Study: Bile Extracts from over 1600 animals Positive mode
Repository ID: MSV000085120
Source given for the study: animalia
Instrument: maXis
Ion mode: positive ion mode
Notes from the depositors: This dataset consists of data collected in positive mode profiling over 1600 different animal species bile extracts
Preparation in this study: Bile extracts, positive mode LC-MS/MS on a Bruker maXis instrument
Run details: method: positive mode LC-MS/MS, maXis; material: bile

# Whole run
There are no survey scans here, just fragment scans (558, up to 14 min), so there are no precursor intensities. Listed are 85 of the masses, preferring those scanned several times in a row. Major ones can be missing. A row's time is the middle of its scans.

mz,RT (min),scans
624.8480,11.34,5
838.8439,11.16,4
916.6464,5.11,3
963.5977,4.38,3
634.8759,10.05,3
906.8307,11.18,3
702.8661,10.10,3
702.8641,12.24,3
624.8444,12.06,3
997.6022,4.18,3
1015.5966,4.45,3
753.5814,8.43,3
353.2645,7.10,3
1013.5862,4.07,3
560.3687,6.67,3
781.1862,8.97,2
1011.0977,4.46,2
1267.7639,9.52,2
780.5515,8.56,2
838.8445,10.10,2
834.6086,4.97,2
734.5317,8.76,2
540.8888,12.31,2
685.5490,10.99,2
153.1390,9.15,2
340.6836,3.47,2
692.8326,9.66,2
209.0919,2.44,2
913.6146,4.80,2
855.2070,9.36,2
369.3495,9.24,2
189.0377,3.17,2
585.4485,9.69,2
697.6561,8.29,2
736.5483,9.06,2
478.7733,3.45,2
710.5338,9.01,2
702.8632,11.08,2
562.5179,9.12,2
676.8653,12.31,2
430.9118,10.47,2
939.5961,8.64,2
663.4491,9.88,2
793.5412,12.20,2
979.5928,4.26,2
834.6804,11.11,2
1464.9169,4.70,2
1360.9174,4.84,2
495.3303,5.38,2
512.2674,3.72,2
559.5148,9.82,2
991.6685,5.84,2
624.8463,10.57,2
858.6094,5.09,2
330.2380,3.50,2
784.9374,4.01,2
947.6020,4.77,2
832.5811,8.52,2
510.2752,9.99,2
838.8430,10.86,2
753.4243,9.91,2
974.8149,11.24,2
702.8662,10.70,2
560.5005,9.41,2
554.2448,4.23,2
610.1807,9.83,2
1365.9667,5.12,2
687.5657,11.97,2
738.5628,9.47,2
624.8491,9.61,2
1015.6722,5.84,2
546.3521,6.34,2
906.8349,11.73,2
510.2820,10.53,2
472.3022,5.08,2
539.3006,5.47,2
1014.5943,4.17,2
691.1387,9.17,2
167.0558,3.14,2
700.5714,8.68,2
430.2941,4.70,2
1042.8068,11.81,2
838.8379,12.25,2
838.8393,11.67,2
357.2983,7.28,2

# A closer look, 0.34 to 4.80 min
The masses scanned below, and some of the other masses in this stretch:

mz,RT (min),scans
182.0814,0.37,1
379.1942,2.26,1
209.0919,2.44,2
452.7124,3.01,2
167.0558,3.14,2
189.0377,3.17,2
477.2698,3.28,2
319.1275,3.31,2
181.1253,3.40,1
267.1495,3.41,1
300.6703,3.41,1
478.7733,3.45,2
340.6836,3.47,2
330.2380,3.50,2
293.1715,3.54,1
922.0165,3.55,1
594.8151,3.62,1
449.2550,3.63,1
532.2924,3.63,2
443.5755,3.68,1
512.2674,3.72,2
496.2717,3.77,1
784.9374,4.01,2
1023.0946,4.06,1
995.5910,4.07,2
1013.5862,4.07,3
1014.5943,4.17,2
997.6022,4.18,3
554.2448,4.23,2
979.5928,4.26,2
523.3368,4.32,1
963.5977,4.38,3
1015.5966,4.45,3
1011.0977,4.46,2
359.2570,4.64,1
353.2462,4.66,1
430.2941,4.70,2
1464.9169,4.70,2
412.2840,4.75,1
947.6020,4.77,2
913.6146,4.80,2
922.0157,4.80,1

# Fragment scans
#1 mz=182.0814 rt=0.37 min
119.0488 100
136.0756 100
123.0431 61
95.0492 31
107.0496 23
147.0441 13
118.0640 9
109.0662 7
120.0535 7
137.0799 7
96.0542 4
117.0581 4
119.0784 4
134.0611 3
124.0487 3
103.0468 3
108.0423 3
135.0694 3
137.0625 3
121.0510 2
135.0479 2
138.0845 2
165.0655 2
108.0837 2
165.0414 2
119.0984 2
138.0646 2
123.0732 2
Best structure, with high confidence: Tyrosine, NC(Cc1ccc(O)cc1)C(=O)O (C9H11NO3, [M+H]+). Likely class: Carboxylic acids and derivatives.
Assigned peaks:
  147.0441: C9H7O2+
  136.0756: C8H10NO+ tyrosine immonium
  123.0431: C7H7O2+
  119.0488: C8H7O+
  118.0640: C8H8N+
  107.0496: C7H7O+ hydroxybenzyl
  95.0492: C6H7O+ from *c1ccc(O)cc1
Candidates for C9H11NO3 [M+H]+, with the chance of each:
  95% Tyrosine, NC(Cc1ccc(O)cc1)C(=O)O
  5% not listed

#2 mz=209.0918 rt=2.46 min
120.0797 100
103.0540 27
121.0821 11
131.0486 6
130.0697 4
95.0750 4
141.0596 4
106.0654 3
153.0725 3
Likely formula C10H12N2O3 ([M+H]+, ion C10H13N2O3+).
Assigned peaks:
  131.0486: C9H7O+
  120.0797: C8H10N+
  103.0540: C8H7+
Candidates for C10H12N2O3 [M+H]+, with the chance of each:
  46% N-carbamoylphenylalanine, NC(=O)NC(Cc1ccccc1)C(=O)O
  54% not listed

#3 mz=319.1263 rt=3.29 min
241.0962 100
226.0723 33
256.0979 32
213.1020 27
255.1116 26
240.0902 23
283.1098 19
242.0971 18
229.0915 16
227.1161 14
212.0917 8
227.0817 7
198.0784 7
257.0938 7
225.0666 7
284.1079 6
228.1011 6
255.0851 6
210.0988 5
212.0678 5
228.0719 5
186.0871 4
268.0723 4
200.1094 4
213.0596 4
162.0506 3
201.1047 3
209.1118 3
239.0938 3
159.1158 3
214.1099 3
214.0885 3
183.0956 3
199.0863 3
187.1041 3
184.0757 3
Likely formula C16H18N2O5 ([M+H]+, ion C16H19N2O5+).
Assigned peaks:
  256.0979: C15H14NO3+
  255.1116: C15H15N2O2+
  241.0962: C14H13N2O2+
  240.0902: C14H12N2O2+•
  228.1011: C14H14NO2+
  227.1161: C14H15N2O+
  227.0817: C13H11N2O2+
  226.0723: C13H10N2O2+•
  225.0666: C13H9N2O2+
  213.1020: C13H13N2O+
  212.0917: C10H14NO4+
Candidates for C16H18N2O5 [M+H]+, with the chance of each:
  10% C=CC1=C(C)C(O)(C=C2NC(=O)C(CCC(=O)O)=C2C)NC1=O
  8% C=CC1=C(C)C(=O)NC1(O)C=C1NC(=O)C(CCC(=O)O)=C1C
  5% C=CC1=C(C)C(=O)NC1=CC1(O)NC(=O)C(CCC(=O)O)=C1C
  77% not listed

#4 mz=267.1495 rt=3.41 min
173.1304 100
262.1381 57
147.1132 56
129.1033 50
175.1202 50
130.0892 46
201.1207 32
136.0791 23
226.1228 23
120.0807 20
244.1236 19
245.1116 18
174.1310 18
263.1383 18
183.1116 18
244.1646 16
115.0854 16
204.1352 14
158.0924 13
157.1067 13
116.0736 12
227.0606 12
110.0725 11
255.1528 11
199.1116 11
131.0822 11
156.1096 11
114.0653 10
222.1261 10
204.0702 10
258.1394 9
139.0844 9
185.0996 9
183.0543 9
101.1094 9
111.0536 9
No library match. Formula: undetermined. By mass alone: 120.0807 C8H10N+, 115.0854 C5H11N2O+. Possible markers: 120.0807 (phenylalanine immonium).

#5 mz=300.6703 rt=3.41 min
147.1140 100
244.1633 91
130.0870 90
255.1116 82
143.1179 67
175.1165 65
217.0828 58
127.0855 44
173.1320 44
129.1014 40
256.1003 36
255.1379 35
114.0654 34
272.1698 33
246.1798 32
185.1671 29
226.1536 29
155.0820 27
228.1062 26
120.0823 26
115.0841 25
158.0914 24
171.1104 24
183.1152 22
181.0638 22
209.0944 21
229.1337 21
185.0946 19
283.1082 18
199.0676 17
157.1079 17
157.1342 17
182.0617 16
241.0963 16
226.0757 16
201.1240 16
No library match. Formula: undetermined.

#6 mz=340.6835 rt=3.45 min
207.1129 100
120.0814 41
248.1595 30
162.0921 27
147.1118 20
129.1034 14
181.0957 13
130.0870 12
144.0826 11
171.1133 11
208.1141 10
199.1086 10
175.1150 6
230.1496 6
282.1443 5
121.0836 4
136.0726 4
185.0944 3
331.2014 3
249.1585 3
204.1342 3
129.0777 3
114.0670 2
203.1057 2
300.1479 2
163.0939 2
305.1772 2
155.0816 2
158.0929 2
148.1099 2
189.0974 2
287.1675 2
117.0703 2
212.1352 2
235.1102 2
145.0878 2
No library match. Formula: undetermined. By mass alone: 130.0870 C6H12NO2+, 120.0814 C8H10N+. Possible markers: 120.0814 (phenylalanine immonium).

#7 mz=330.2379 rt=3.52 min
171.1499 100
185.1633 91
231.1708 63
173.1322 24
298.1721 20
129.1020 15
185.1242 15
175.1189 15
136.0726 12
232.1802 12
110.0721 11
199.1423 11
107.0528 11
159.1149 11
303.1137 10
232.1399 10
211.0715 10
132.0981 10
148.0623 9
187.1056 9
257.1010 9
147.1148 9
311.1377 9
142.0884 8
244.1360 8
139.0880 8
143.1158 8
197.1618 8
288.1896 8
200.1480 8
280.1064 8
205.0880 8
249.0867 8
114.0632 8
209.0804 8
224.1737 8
Likely formula C16H31N3O4 ([M+H]+, ion C16H32N3O4+).
Assigned peaks:
  288.1896: C13H26N3O4+
  232.1802: C14H22N3+
  231.1708: C11H23N2O3+
  185.1633: C10H21N2O+
  173.1322: C13H17+
  171.1499: C9H19N2O+
  129.1020: C6H13N2O+
Candidates for C16H31N3O4 [M+H]+, with the chance of each:
  25% Val-Val-Ile, CCC(C)C(NC(=O)C(NC(=O)C(N)C(C)C)C(C)C)C(=O)O
  9% Val-Ile-Val, CCC(C)C(NC(=O)C(N)C(C)C)C(=O)NC(C(=O)O)C(C)C
  6% Val-Val-Leu, CC(C)CC(NC(=O)C(NC(=O)C(N)C(C)C)C(C)C)C(=O)O
  60% not listed

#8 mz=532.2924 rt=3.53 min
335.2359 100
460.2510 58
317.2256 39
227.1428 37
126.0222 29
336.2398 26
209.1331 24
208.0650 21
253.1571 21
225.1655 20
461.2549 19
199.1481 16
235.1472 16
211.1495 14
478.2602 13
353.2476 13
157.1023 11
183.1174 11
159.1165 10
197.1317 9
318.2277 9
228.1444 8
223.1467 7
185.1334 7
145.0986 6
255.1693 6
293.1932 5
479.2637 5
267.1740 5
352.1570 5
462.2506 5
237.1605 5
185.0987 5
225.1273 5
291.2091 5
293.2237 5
Likely formula C26H45NO8S ([M+H]+, ion C26H46NO8S+).
Assigned peaks:
  478.2602: C26H40NO5S+
  462.2506: C22H40NO7S+
  460.2510: C26H38NO4S+
  353.2476: C24H33O2+
  335.2359: C24H31O+
  317.2256: C24H29+
  293.1932: C18H29OS+
  291.2091: C22H27+
  267.1740: C19H23O+
  253.1571: C18H21O+
  235.1472: C18H19+
  227.1428: C16H19O+
  225.1655: C14H25S+
  225.1273: C16H17O+
  223.1467: C17H19+
  209.1331: C16H17+
  199.1481: C15H19+
  197.1317: C15H17+
  185.0987: C10H17OS+
  183.1174: C14H15+
  159.1165: C12H15+
  126.0222: C2H8NO3S+
Candidates for C26H45NO8S [M+H]+, with the chance of each:
  4% CC(CCC(=O)NCCS(=O)(=O)O)C1CCC2(O)C3C(O)CC4CC(O)CC(O)C4(C)C3CCC12C
  3% CC(CCC(=O)NCCS(=O)(=O)O)C1CCC2C3C(O)C(O)C4CC(O)CCC4(C)C3CC(O)C12C (in silico)
  3% CC(CCC(=O)NCCS(=O)(=O)O)C1CCC2C3C(O)CC4CC(O)CC(O)C4(C)C3CC(O)C12C (in silico)
  90% not listed

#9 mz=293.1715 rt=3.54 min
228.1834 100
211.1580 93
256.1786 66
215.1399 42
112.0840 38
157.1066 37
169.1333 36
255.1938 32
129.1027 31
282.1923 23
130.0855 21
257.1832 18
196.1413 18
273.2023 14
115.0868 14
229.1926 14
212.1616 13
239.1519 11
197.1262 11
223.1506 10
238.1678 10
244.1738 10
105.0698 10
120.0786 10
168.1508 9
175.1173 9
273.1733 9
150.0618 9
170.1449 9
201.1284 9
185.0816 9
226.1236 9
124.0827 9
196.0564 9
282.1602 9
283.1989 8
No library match. Formula: undetermined. By mass alone: 129.1027 C6H13N2O+, 115.0868 C5H11N2O+.

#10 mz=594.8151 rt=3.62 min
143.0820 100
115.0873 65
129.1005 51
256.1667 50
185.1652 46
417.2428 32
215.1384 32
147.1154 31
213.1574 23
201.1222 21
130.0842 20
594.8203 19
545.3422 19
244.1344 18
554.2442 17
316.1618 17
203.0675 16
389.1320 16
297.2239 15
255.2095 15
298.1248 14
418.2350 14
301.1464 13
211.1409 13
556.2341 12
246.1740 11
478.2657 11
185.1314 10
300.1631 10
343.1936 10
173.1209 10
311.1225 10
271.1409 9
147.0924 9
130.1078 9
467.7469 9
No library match. Formula: undetermined. By mass alone: 115.0873 C5H11N2O+.

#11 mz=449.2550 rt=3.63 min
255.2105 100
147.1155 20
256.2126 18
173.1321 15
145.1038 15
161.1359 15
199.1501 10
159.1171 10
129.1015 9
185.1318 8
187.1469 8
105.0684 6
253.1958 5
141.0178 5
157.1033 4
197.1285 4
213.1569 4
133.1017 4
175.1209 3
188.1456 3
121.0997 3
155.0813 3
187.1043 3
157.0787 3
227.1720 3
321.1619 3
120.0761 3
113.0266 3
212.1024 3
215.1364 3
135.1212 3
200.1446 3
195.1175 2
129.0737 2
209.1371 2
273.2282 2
The ion is C25H37O7+. Likely class: Steroids and steroid derivatives.
Assigned peaks:
  255.2105: C19H27+
  253.1958: C19H25+
  187.1469: C14H19+
  185.1318: C14H17+
  173.1321: C13H17+
  159.1171: C12H15+
  147.1155: C11H15+
  141.0178: C6H5O4+

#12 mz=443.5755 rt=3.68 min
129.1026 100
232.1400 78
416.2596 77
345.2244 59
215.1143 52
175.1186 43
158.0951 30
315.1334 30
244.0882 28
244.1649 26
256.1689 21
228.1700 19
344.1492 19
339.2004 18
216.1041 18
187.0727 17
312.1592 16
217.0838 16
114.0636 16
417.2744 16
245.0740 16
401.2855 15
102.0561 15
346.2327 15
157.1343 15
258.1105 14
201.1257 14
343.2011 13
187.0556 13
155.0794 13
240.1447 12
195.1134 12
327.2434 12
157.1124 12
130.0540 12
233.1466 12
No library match. Formula: undetermined. By mass alone: 129.1026 C6H13N2O+.

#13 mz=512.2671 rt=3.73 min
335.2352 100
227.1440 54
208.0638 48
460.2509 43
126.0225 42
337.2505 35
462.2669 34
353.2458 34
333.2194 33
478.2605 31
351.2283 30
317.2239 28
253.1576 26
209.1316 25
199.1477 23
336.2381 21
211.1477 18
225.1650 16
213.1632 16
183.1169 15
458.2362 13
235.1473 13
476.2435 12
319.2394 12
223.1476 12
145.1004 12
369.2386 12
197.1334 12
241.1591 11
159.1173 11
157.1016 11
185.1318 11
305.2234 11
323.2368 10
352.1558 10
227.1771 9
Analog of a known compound (CC(CCC(=O)NCCS(=O)(=O)O)C1CCC2C3C(O)CC4CC(=O)CCC4(C)C3CC(O)C12C); mass difference -2.0157, -H2. That gives C26H41NO7S ([M+H]+). The formula is firmer than the structure.
Assigned peaks:
  476.2435: C26H38NO5S+
  458.2362: C26H36NO4S+
  353.2458: C24H33O2+
  352.1558: C18H26NO4S+
  335.2352: C24H31O+
  333.2194: C24H29O+
  317.2239: C24H29+
  253.1576: C18H21O+
  241.1591: C17H21O+
  235.1473: C18H19+
  227.1440: C16H19O+
  223.1476: C17H19+
  211.1477: C16H19+
  209.1316: C16H17+
  208.0638: C7H14NO4S+
  199.1477: C15H19+
  185.1318: C14H17+
  183.1169: C14H15+
  159.1173: C12H15+
  157.1016: C12H13+
  145.1004: C11H13+
  126.0225: C2H8NO3S+

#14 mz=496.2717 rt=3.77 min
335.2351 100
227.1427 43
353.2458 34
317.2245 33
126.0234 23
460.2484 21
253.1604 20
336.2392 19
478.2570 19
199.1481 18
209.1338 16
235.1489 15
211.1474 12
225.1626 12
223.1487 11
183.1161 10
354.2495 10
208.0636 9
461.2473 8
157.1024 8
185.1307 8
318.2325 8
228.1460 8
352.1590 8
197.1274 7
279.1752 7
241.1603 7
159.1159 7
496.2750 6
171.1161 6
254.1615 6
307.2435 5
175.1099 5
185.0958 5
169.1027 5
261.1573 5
The ion is C26H42NO6S+.
Assigned peaks:
  496.2750: precursor
  460.2484: C26H38NO4S+
  353.2458: C24H33O2+
  352.1590: C18H26NO4S+
  335.2351: C24H31O+
  317.2245: C24H29+
  307.2435: C20H35S+
  253.1604: C15H25OS+
  241.1603: C14H25OS+
  235.1489: C18H19+
  227.1427: C16H19O+
  225.1626: C17H21+
  223.1487: C17H19+
  211.1474: C16H19+
  208.0636: C7H14NO4S+
  199.1481: C15H19+
  185.0958: C13H13O+
  183.1161: C14H15+
  171.1161: C13H15+
  159.1159: C12H15+

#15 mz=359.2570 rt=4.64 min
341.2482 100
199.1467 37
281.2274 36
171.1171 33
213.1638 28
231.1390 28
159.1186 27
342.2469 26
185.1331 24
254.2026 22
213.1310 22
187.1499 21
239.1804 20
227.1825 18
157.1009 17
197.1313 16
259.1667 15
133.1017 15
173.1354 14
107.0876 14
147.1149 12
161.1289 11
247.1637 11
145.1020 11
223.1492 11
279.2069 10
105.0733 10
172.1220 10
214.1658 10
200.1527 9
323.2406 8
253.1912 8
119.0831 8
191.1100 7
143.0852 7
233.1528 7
Level 2: C23H38O5 | [M+H-2H2O]+ | CC(CC(=O)O)C1CCC2C3C(O)CC4CC(O)CCC4(C)C3CC(O)C12C.
Assigned peaks:
  341.2482: C23H33O2+
  281.2274: C21H29+
  254.2026: C19H26+•
  239.1804: C18H23+
  233.1528: C15H21O2+
  231.1390: C15H19O2+
  213.1638: C16H21+
  199.1467: C15H19+
  197.1313: C15H17+
  185.1331: C14H17+
  171.1171: C13H15+
  157.1009: C12H13+
  143.0852: C11H11+
  133.1017: C10H13+

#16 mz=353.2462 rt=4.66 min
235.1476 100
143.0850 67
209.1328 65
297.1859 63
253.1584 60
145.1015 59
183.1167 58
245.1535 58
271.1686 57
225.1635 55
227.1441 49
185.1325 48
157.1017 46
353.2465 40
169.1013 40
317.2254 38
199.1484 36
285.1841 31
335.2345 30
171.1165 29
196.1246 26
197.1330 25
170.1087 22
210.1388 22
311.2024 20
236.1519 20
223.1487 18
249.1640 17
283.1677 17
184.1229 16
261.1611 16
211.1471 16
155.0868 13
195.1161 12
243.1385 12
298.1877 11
The ion is C24H33O2+. Likely class: Steroids and steroid derivatives.
Assigned peaks:
  353.2465: precursor
  335.2345: C24H31O+
  317.2254: C24H29+
  297.1859: C20H25O2+
  285.1841: C19H25O2+
  283.1677: C19H23O2+
  271.1686: C18H23O2+
  253.1584: C18H21O+
  249.1640: C19H21+
  245.1535: C16H21O2+
  243.1385: C16H19O2+
  235.1476: C18H19+
  225.1635: C17H21+
  223.1487: C17H19+
  211.1471: C16H19+
  209.1328: C16H17+
  199.1484: C15H19+
  197.1330: C15H17+
  196.1246: C15H16+•
  195.1161: C15H15+
  185.1325: C14H17+
  183.1167: C14H15+
  171.1165: C13H15+
  170.1087: C13H14+•
  169.1013: C13H13+
  157.1017: C12H13+
  145.1015: C11H13+
  143.0850: C11H11+

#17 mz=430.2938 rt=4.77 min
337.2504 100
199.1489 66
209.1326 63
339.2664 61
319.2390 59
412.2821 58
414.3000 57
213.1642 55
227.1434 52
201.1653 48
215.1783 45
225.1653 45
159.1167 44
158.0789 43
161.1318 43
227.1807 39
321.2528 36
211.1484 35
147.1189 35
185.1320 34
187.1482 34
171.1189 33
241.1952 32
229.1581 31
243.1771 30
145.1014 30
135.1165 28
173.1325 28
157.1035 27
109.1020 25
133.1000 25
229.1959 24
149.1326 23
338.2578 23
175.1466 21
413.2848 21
The ion is C26H40NO4+. Likely class: Steroids and steroid derivatives.
Assigned peaks:
  412.2821: C26H38NO3+
  339.2664: C24H35O+
  338.2578: C24H34O+•
  337.2504: C24H33O+
  241.1952: C18H25+
  229.1959: C17H25+
  229.1581: C16H21O+
  227.1434: C16H19O+
  215.1783: C16H23+
  213.1642: C16H21+
  211.1484: C16H19+
  209.1326: C16H17+
  199.1489: C15H19+
  187.1482: C14H19+
  185.1320: C14H17+
  175.1466: C13H19+
  173.1325: C13H17+
  161.1318: C12H17+
  159.1167: C12H15+
  149.1326: C11H17+
  145.1014: C11H13+
  135.1165: C10H15+
  133.1000: C10H13+
  109.1020: C8H13+

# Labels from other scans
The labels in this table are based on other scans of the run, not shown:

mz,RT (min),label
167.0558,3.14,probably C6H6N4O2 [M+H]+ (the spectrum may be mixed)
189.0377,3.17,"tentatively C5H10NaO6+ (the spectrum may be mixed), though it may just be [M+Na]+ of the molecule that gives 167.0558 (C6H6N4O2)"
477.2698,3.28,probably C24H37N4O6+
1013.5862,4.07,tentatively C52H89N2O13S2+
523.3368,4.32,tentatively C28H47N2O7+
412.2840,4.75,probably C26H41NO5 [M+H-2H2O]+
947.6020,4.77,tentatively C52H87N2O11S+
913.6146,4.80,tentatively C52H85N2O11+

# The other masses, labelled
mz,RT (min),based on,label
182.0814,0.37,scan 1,"Tyrosine, C9H11NO3 [M+H]+"
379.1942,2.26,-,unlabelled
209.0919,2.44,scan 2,probably C10H12N2O3 [M+H]+
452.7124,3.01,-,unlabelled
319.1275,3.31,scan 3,probably C16H18N2O5 [M+H]+
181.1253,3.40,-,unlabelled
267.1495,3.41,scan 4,unlabelled
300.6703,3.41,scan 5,unlabelled
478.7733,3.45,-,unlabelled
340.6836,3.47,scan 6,unlabelled
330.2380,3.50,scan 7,probably C16H31N3O4 [M+H]+
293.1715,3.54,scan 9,unlabelled
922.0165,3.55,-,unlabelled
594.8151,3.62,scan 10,unlabelled
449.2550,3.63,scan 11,C25H37O7+
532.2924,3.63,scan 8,probably C26H45NO8S [M+H]+
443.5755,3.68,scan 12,unlabelled
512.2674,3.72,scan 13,probably C26H41NO7S [M+H]+
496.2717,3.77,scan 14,C26H42NO6S+
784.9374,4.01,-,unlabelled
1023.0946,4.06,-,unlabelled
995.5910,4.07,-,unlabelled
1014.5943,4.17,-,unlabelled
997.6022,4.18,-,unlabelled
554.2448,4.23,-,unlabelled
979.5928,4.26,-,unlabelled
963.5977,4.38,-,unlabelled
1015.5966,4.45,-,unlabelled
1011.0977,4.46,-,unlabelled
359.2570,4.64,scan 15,"putatively CC(CC(=O)O)C1CCC2C3C(O)CC4CC(O)CCC4(C)C3CC(O)C12C, C23H38O5 [M+H-2H2O]+"
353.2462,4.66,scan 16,C24H33O2+
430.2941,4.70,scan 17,C26H40NO4+
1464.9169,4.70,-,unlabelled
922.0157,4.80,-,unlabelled